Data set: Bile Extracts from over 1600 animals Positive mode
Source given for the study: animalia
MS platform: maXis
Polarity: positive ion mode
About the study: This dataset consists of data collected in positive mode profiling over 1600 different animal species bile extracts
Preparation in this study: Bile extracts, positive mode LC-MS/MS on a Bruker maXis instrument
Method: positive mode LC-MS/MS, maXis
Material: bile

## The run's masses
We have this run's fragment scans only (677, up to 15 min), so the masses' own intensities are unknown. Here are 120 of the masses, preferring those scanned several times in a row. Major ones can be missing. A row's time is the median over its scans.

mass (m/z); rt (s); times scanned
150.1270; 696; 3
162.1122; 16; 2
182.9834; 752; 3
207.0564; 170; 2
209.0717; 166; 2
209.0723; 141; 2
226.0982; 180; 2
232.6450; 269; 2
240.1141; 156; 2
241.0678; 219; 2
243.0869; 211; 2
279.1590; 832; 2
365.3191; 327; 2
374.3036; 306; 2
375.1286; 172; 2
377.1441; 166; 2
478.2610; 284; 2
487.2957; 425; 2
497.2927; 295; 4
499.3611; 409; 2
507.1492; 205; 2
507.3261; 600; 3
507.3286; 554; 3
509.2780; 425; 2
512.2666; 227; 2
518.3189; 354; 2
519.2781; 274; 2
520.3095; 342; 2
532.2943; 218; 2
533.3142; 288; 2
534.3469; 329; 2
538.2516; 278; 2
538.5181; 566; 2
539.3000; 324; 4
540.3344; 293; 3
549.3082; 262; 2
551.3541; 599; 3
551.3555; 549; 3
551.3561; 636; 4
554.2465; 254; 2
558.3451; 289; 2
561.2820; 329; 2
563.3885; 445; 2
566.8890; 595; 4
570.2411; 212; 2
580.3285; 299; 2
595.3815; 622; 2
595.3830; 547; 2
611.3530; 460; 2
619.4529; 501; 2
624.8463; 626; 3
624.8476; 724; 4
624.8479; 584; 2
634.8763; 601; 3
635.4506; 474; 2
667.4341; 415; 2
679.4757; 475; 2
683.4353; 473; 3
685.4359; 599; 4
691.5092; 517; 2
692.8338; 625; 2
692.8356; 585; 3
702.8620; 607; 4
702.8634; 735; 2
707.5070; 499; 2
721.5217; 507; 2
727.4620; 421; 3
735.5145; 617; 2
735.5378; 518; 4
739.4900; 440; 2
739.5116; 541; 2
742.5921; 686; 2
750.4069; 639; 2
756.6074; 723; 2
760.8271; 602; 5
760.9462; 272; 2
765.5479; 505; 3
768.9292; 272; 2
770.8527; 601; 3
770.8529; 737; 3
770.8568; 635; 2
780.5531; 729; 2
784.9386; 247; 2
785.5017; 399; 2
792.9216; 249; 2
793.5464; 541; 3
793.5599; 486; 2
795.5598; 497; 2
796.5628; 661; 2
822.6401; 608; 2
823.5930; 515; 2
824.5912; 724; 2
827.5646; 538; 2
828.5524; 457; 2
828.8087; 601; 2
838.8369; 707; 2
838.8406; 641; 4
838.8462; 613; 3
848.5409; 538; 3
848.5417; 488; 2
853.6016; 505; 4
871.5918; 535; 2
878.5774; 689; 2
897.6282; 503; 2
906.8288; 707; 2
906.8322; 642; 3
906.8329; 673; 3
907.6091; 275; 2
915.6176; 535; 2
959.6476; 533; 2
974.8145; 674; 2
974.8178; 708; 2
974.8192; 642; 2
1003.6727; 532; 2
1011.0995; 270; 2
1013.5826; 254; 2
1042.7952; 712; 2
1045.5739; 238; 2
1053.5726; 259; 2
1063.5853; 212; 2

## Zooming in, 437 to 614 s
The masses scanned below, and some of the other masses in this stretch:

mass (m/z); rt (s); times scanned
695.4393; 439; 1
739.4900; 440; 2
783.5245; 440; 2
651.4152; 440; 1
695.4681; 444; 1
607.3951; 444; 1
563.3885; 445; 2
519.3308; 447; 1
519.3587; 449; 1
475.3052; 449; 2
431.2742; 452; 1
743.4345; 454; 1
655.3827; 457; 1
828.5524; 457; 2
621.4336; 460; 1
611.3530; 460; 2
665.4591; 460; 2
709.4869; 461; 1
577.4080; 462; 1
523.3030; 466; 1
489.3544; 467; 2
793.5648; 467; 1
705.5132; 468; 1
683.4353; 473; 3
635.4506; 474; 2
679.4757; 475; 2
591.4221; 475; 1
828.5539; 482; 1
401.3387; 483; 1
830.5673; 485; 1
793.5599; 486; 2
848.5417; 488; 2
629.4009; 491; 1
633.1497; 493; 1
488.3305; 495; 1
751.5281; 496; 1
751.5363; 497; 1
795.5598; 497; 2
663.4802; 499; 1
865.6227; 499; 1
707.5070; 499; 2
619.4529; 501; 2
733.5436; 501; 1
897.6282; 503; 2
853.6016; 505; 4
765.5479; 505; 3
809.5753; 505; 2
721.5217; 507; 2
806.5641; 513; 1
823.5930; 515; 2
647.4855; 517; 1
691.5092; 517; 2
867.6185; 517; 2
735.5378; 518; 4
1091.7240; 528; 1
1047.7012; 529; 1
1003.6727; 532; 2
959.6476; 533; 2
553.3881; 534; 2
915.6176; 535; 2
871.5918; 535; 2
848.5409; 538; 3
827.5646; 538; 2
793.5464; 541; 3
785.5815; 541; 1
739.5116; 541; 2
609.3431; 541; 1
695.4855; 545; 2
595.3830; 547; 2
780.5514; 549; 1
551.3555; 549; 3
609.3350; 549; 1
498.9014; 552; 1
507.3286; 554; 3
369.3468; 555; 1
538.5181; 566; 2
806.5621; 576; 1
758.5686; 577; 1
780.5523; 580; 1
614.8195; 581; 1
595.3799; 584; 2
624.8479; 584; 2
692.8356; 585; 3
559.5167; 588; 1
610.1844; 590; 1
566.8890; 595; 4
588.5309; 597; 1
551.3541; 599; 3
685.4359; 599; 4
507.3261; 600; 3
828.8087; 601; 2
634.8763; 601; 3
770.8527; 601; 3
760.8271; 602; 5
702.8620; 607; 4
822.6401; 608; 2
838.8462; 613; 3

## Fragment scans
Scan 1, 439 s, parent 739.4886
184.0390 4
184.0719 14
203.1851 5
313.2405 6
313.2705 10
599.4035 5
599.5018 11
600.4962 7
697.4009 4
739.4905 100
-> Unknown.

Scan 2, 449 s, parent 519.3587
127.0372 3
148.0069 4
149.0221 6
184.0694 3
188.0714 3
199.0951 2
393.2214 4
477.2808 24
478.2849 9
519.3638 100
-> Best ion formula, uncertain: C30H51N2O3S+. The call may need more than this one scan.

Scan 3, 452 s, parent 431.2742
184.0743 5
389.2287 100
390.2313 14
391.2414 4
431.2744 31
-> Tentative formulas, best first: C21H39N2O7+, score 0.09. Precursor loses C3H6 to 389.2287.

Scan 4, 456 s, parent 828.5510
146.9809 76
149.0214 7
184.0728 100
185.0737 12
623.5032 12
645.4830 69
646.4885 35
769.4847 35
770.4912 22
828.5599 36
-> Best ion formula, uncertain: C46H80NNaO8P+. Class: Glycerophospholipids.
Peak formulas, by exact mass: 146.9809: C2H5NaO4P+; 149.0214: C6H6NaO3+

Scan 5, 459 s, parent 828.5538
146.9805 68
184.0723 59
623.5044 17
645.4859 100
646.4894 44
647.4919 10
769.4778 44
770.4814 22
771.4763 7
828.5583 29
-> Ion formula C46H80NNaO8P+; adduct and structure open.
Peak formulas, by exact mass: 146.9805: C2H5NaO4P+; 769.4778: C43H71NaO8P+

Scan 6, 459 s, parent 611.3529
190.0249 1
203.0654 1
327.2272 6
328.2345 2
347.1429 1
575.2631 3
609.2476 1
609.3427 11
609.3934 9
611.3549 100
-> Best ion formula, uncertain: C34H52NaO8+.

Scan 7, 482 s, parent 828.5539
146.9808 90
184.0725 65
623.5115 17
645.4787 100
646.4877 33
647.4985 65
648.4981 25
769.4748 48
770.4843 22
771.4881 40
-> Ion formula C46H80NNaO8P+; adduct and structure open. A better scan would help confirm this.
Peak formulas, by exact mass: 146.9808: C2H5NaO4P+; 769.4748: C43H71NaO8P+; 770.4843: C43H72NaO8P+•; 771.4881: C43H73NaO8P+

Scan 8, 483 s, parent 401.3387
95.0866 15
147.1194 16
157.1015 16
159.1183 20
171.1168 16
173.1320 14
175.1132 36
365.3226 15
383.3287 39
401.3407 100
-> Ion formula C27H45O2+; adduct and structure open.

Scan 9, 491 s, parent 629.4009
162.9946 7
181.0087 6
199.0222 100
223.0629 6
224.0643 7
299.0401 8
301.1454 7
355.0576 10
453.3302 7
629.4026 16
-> Best ion formula, uncertain: C35H58NaO8+. A better scan would help confirm this.
Peak formulas, by exact mass: 199.0222: C8H7O6+; 453.3302: C28H46NaO3+; 629.4026: precursor

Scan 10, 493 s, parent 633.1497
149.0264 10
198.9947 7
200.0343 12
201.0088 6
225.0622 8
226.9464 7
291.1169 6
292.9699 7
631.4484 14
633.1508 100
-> Reads as siloxane background ion. A better scan would help confirm this.

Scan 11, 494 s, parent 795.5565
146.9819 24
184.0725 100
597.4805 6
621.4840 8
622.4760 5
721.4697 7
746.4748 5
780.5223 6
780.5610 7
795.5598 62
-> Best ion formula, uncertain: C44H80N2O8P+.
Peak formulas, by exact mass: 184.0725: C5H15NO4P+; 622.4760: C33H69NO7P+; 795.5598: precursor

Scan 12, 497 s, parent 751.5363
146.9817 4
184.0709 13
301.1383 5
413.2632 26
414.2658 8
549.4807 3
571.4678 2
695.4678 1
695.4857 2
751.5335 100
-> Best ion formula, uncertain: C42H76N2O7P+.

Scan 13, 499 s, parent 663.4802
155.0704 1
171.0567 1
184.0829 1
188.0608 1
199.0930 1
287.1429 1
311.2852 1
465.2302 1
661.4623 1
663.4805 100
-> Best ion formula, uncertain: C37H68NaO8+. A better scan would help confirm this.

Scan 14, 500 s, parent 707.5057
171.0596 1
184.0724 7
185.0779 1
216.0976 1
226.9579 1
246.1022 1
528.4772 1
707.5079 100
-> Best ion formula, uncertain: C40H72N2O6P+.
Peak formulas, by exact mass: 184.0724: C5H15NO4P+; 216.0976: C6H19NO5P+; 528.4772: C35H62NO2+; 707.5079: precursor

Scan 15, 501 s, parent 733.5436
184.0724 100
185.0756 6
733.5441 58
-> Best ion formula, uncertain: C39H78N2O8P+.
Peak formulas, by exact mass: 184.0724: C5H15NO4P+; 733.5441: precursor

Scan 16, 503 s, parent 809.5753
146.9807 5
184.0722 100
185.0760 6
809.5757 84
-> Best ion formula, uncertain: C45H82N2O8P+. A better scan would help confirm this.
Peak formulas, by exact mass: 184.0722: C5H15NO4P+

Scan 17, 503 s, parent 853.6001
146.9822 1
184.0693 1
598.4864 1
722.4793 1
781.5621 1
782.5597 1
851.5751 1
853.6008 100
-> Best ion formula, uncertain: C47H86N2O9P+.
Peak formulas, by exact mass: 781.5621: C47H78N2O5P+; 782.5597: C43H79N2O8P+•; 853.6008: precursor

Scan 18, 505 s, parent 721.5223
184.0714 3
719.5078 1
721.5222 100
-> A weak lead: SM 36:6;O2, C41H73N2O6P, [M+H]+. A better scan would help confirm this.
Peak formulas, by exact mass: 184.0714: C5H15NO4P+; 721.5222: precursor

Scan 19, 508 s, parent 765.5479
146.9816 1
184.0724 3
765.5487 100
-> A weak lead: SM 38:6;O3, C43H77N2O7P, [M+H]+. A better scan would help confirm this.
Peak formulas, by exact mass: 184.0724: C5H15NO4P+; 765.5487: precursor

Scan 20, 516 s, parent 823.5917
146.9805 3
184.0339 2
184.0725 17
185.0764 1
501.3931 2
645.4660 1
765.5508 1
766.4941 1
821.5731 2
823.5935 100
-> Best ion formula, uncertain: C46H84N2O8P+. Class: Glycerophospholipids.
Peak formulas, by exact mass: 184.0725: C5H15NO4P+; 765.5508: C43H78N2O7P+; 823.5935: precursor

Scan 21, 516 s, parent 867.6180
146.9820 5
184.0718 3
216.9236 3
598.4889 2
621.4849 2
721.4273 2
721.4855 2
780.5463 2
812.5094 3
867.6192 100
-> Best ion formula, uncertain: C48H88N2O9P+. A better scan would help confirm this.

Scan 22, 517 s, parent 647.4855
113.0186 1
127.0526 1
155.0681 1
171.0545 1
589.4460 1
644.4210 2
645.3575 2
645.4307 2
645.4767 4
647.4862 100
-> Best ion formula, uncertain: C37H68NaO7+. A better scan would help confirm this.

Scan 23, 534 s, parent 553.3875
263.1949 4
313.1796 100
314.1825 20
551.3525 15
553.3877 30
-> Best ion formula, uncertain: C30H58NaO5S+.
Peak formulas, by exact mass: 313.1796: C15H30NaO3S+; 553.3877: precursor
Ranked candidates for C30H58O5S [M+Na]+: Didodecyl 3,3'-sulphinylbispropionate, CCCCCCCCCCCCOC(=O)CC[S+]([O-])CCC(=O)OCCCCCCCCCCCC: 0.37; something else: 0.63

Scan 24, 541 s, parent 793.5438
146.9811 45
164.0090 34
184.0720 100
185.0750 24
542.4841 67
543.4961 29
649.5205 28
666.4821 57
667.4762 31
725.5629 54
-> Best ion formula, uncertain: C44H78N2O8P+.
Peak formulas, by exact mass: 164.0090: C4H7NO4P+; 184.0720: C5H15NO4P+; 666.4821: C38H69NO6P+; 667.4762: C37H68N2O6P+

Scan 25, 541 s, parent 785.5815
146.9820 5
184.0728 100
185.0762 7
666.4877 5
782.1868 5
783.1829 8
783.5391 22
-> Best ion formula, uncertain: C43H82N2O8P+. Another ion of the same compound would help confirm this.
Peak formulas, by exact mass: 184.0728: C5H15NO4P+

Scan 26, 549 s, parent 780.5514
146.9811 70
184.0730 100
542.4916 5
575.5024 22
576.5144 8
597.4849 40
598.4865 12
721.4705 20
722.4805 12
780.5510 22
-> Best ion formula, uncertain: C42H80NNaO8P+. Class: Glycerophospholipids.
Peak formulas, by exact mass: 146.9811: C2H5NaO4P+; 721.4705: C39H71NaO8P+; 722.4805: C39H72NaO8P+•; 780.5510: precursor

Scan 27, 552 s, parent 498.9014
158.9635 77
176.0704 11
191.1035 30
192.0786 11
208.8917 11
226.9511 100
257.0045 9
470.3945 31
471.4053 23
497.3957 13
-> Reads as salt cluster ion. A better scan would help confirm this.

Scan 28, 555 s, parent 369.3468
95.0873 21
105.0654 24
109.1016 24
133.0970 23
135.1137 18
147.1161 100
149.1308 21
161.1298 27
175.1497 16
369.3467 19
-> Tentative formulas, best first: C22H45N2O2+, score 0.32. Small ions: 147.1161 C11H15+, 109.1016 C8H13+.

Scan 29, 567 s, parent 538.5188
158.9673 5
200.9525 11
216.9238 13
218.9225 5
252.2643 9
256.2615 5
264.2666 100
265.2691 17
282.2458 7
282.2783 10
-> Cer 18:1;O2/16:0, C34H67NO3, [M+H]+; ceramide by its class-specific fragments.
Peak formulas, by exact mass: 256.2615: C16H34NO+; 264.2666: C18H34N+; 282.2783: C18H36NO+

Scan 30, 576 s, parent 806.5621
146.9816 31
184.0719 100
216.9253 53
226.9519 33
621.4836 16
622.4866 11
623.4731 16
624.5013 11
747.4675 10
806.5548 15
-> Likely formula C46H80NO8P ([M+H]+, ion C46H81NO8P+). Class: Glycerophospholipids.
Peak formulas, by exact mass: 184.0719: C5H15NO4P+

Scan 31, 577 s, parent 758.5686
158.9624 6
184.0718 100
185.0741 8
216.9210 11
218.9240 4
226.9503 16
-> PC 34:2, C42H80NO8P, [M+H]+; phosphatidylcholine by its class-specific fragments. Sum composition; the individual chains are not resolved.
Peak formulas, by exact mass: 184.0718: C5H15NO4P+

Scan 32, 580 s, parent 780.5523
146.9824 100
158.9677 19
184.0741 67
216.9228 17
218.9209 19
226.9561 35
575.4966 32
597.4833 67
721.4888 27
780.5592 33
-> Comes out with scan 31, and together they fit one molecule, C42H80NO8P, as [M+H]+ there and [M+Na]+ here. Without that clue: Best ion formula, uncertain: C44H79NO8P+.

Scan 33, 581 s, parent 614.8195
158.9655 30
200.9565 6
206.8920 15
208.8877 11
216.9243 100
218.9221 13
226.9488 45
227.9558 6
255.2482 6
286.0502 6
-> Reads as inorganic or metal-containing ion.

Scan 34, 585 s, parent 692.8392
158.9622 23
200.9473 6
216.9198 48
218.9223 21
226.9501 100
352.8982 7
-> Reads as inorganic or metal-containing ion.

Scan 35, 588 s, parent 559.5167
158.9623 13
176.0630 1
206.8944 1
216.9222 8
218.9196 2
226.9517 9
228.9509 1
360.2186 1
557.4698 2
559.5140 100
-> Reads as inorganic or metal-containing ion.

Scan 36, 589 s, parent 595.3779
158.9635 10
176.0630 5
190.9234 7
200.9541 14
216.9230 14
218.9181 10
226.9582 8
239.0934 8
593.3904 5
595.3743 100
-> Reads as siloxane background ion. A better scan would help confirm this.

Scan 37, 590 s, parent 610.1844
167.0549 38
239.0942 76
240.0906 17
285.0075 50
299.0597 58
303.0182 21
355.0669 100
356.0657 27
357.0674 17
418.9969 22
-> Reads as siloxane background ion. A better scan would help confirm this.

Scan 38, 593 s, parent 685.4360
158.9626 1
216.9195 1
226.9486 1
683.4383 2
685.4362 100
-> Ion formula C42H63NaO4P+; adduct and structure open. Another ion of the same compound would help confirm this.

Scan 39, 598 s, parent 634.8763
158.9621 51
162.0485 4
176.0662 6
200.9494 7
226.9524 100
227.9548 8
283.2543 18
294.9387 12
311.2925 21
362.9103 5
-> Reads as salt cluster ion.

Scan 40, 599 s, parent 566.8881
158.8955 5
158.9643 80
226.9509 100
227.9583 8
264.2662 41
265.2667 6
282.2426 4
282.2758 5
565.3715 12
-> Reads as salt cluster ion. A better scan would help confirm this.

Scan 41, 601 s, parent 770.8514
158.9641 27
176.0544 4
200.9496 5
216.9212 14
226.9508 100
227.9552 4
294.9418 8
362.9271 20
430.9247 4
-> Reads as salt cluster ion.

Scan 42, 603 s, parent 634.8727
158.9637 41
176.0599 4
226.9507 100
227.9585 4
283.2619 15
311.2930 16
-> Reads as salt cluster ion.

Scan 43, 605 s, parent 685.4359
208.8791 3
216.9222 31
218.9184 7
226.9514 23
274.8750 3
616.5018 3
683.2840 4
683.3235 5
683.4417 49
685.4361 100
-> Best ion formula, uncertain: C42H63NaO4P+. Another ion of the same compound would help confirm this.

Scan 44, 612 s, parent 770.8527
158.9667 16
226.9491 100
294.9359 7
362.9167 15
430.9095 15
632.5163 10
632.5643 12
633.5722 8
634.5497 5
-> Reads as salt cluster ion. A better scan would help confirm this.

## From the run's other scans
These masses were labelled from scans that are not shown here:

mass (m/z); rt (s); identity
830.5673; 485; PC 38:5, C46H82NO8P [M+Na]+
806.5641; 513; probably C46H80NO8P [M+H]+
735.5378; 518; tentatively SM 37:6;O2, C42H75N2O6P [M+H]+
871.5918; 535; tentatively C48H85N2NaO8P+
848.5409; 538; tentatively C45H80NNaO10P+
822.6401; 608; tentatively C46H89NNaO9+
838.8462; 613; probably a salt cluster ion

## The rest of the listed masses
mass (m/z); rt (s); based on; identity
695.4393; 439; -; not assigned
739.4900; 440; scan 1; not assigned
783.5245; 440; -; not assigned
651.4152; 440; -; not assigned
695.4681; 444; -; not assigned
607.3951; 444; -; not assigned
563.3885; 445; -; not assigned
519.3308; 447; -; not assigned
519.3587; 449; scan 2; tentatively C30H51N2O3S+
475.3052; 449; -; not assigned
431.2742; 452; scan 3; not assigned
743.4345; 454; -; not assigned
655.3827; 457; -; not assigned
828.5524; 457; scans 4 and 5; tentatively C46H80NNaO8P+
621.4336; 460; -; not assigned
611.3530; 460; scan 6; tentatively C34H52NaO8+
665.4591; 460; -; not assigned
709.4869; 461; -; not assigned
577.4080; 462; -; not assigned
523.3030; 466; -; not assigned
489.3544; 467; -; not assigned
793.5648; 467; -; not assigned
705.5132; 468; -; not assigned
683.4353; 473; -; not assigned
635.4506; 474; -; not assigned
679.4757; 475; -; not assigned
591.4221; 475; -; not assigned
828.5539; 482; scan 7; probably C46H80NNaO8P+
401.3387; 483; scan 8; probably C27H45O2+
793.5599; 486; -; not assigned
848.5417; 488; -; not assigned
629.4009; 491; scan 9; tentatively C35H58NaO8+
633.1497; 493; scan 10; probably a siloxane background ion
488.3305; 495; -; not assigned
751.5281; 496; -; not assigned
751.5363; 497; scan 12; tentatively C42H76N2O7P+
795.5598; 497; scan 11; tentatively C44H80N2O8P+
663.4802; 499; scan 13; tentatively C37H68NaO8+
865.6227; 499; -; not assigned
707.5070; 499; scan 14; tentatively C40H72N2O6P+
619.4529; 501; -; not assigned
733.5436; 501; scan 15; tentatively C39H78N2O8P+
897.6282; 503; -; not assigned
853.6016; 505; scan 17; tentatively C47H86N2O9P+
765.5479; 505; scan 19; tentatively SM 38:6;O3, C43H77N2O7P [M+H]+
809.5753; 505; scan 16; tentatively C45H82N2O8P+
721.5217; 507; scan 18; tentatively SM 36:6;O2, C41H73N2O6P [M+H]+
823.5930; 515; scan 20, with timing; probably [M+NH4]+ of the molecule that gives 806.5641 (C46H80NO8P)
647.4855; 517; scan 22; tentatively C37H68NaO7+
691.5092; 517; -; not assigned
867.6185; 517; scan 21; tentatively C48H88N2O9P+
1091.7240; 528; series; probably a PEG-type polymer or detergent, one of a series with steps of C2H4O
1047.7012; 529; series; probably a PEG-type polymer or detergent, one of a series with steps of C2H4O
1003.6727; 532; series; probably a PEG-type polymer or detergent, one of a series with steps of C2H4O
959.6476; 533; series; probably a PEG-type polymer or detergent, one of a series with steps of C2H4O
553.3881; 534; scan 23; tentatively C30H58NaO5S+
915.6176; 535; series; probably a PEG-type polymer or detergent, one of a series with steps of C2H4O
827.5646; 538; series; probably a PEG-type polymer or detergent, one of a series with steps of C2H4O
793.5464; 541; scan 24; tentatively C44H78N2O8P+
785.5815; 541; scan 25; tentatively C43H82N2O8P+
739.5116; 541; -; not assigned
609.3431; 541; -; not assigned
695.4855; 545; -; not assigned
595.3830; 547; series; probably a PEG-type polymer or detergent, one of a series with steps of C2H4O
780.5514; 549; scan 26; tentatively C42H80NNaO8P+
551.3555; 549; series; probably a PEG-type polymer or detergent, one of a series with steps of C2H4O
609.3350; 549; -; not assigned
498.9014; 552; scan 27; probably a salt cluster ion
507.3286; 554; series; probably a PEG-type polymer or detergent, one of a series with steps of C2H4O
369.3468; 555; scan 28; not assigned
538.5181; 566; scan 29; Cer 18:1;O2/16:0, C34H67NO3 [M+H]+
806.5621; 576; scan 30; probably C46H80NO8P [M+H]+
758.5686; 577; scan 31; PC 34:2, C42H80NO8P [M+H]+
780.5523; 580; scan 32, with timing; tentatively C44H79NO8P+, though it may just be [M+Na]+ of the molecule that gives 758.5686 (PC 34:2)
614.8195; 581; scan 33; probably an inorganic or metal-containing ion
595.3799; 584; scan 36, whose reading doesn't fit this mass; not assigned
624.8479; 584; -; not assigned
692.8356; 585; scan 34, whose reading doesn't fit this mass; not assigned
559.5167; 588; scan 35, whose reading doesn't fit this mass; not assigned
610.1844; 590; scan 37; probably a siloxane background ion
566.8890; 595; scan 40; probably a salt cluster ion
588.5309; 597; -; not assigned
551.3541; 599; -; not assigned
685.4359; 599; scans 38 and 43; probably C42H63NaO4P+
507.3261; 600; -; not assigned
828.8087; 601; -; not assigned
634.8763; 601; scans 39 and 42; probably a salt cluster ion
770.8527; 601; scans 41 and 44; probably a salt cluster ion
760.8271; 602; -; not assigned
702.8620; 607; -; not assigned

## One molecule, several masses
- At 513 s, 2 masses probably come from one molecule, C46H80NO8P: 806.5641 [M+H]+ and 823.5930 [M+NH4]+.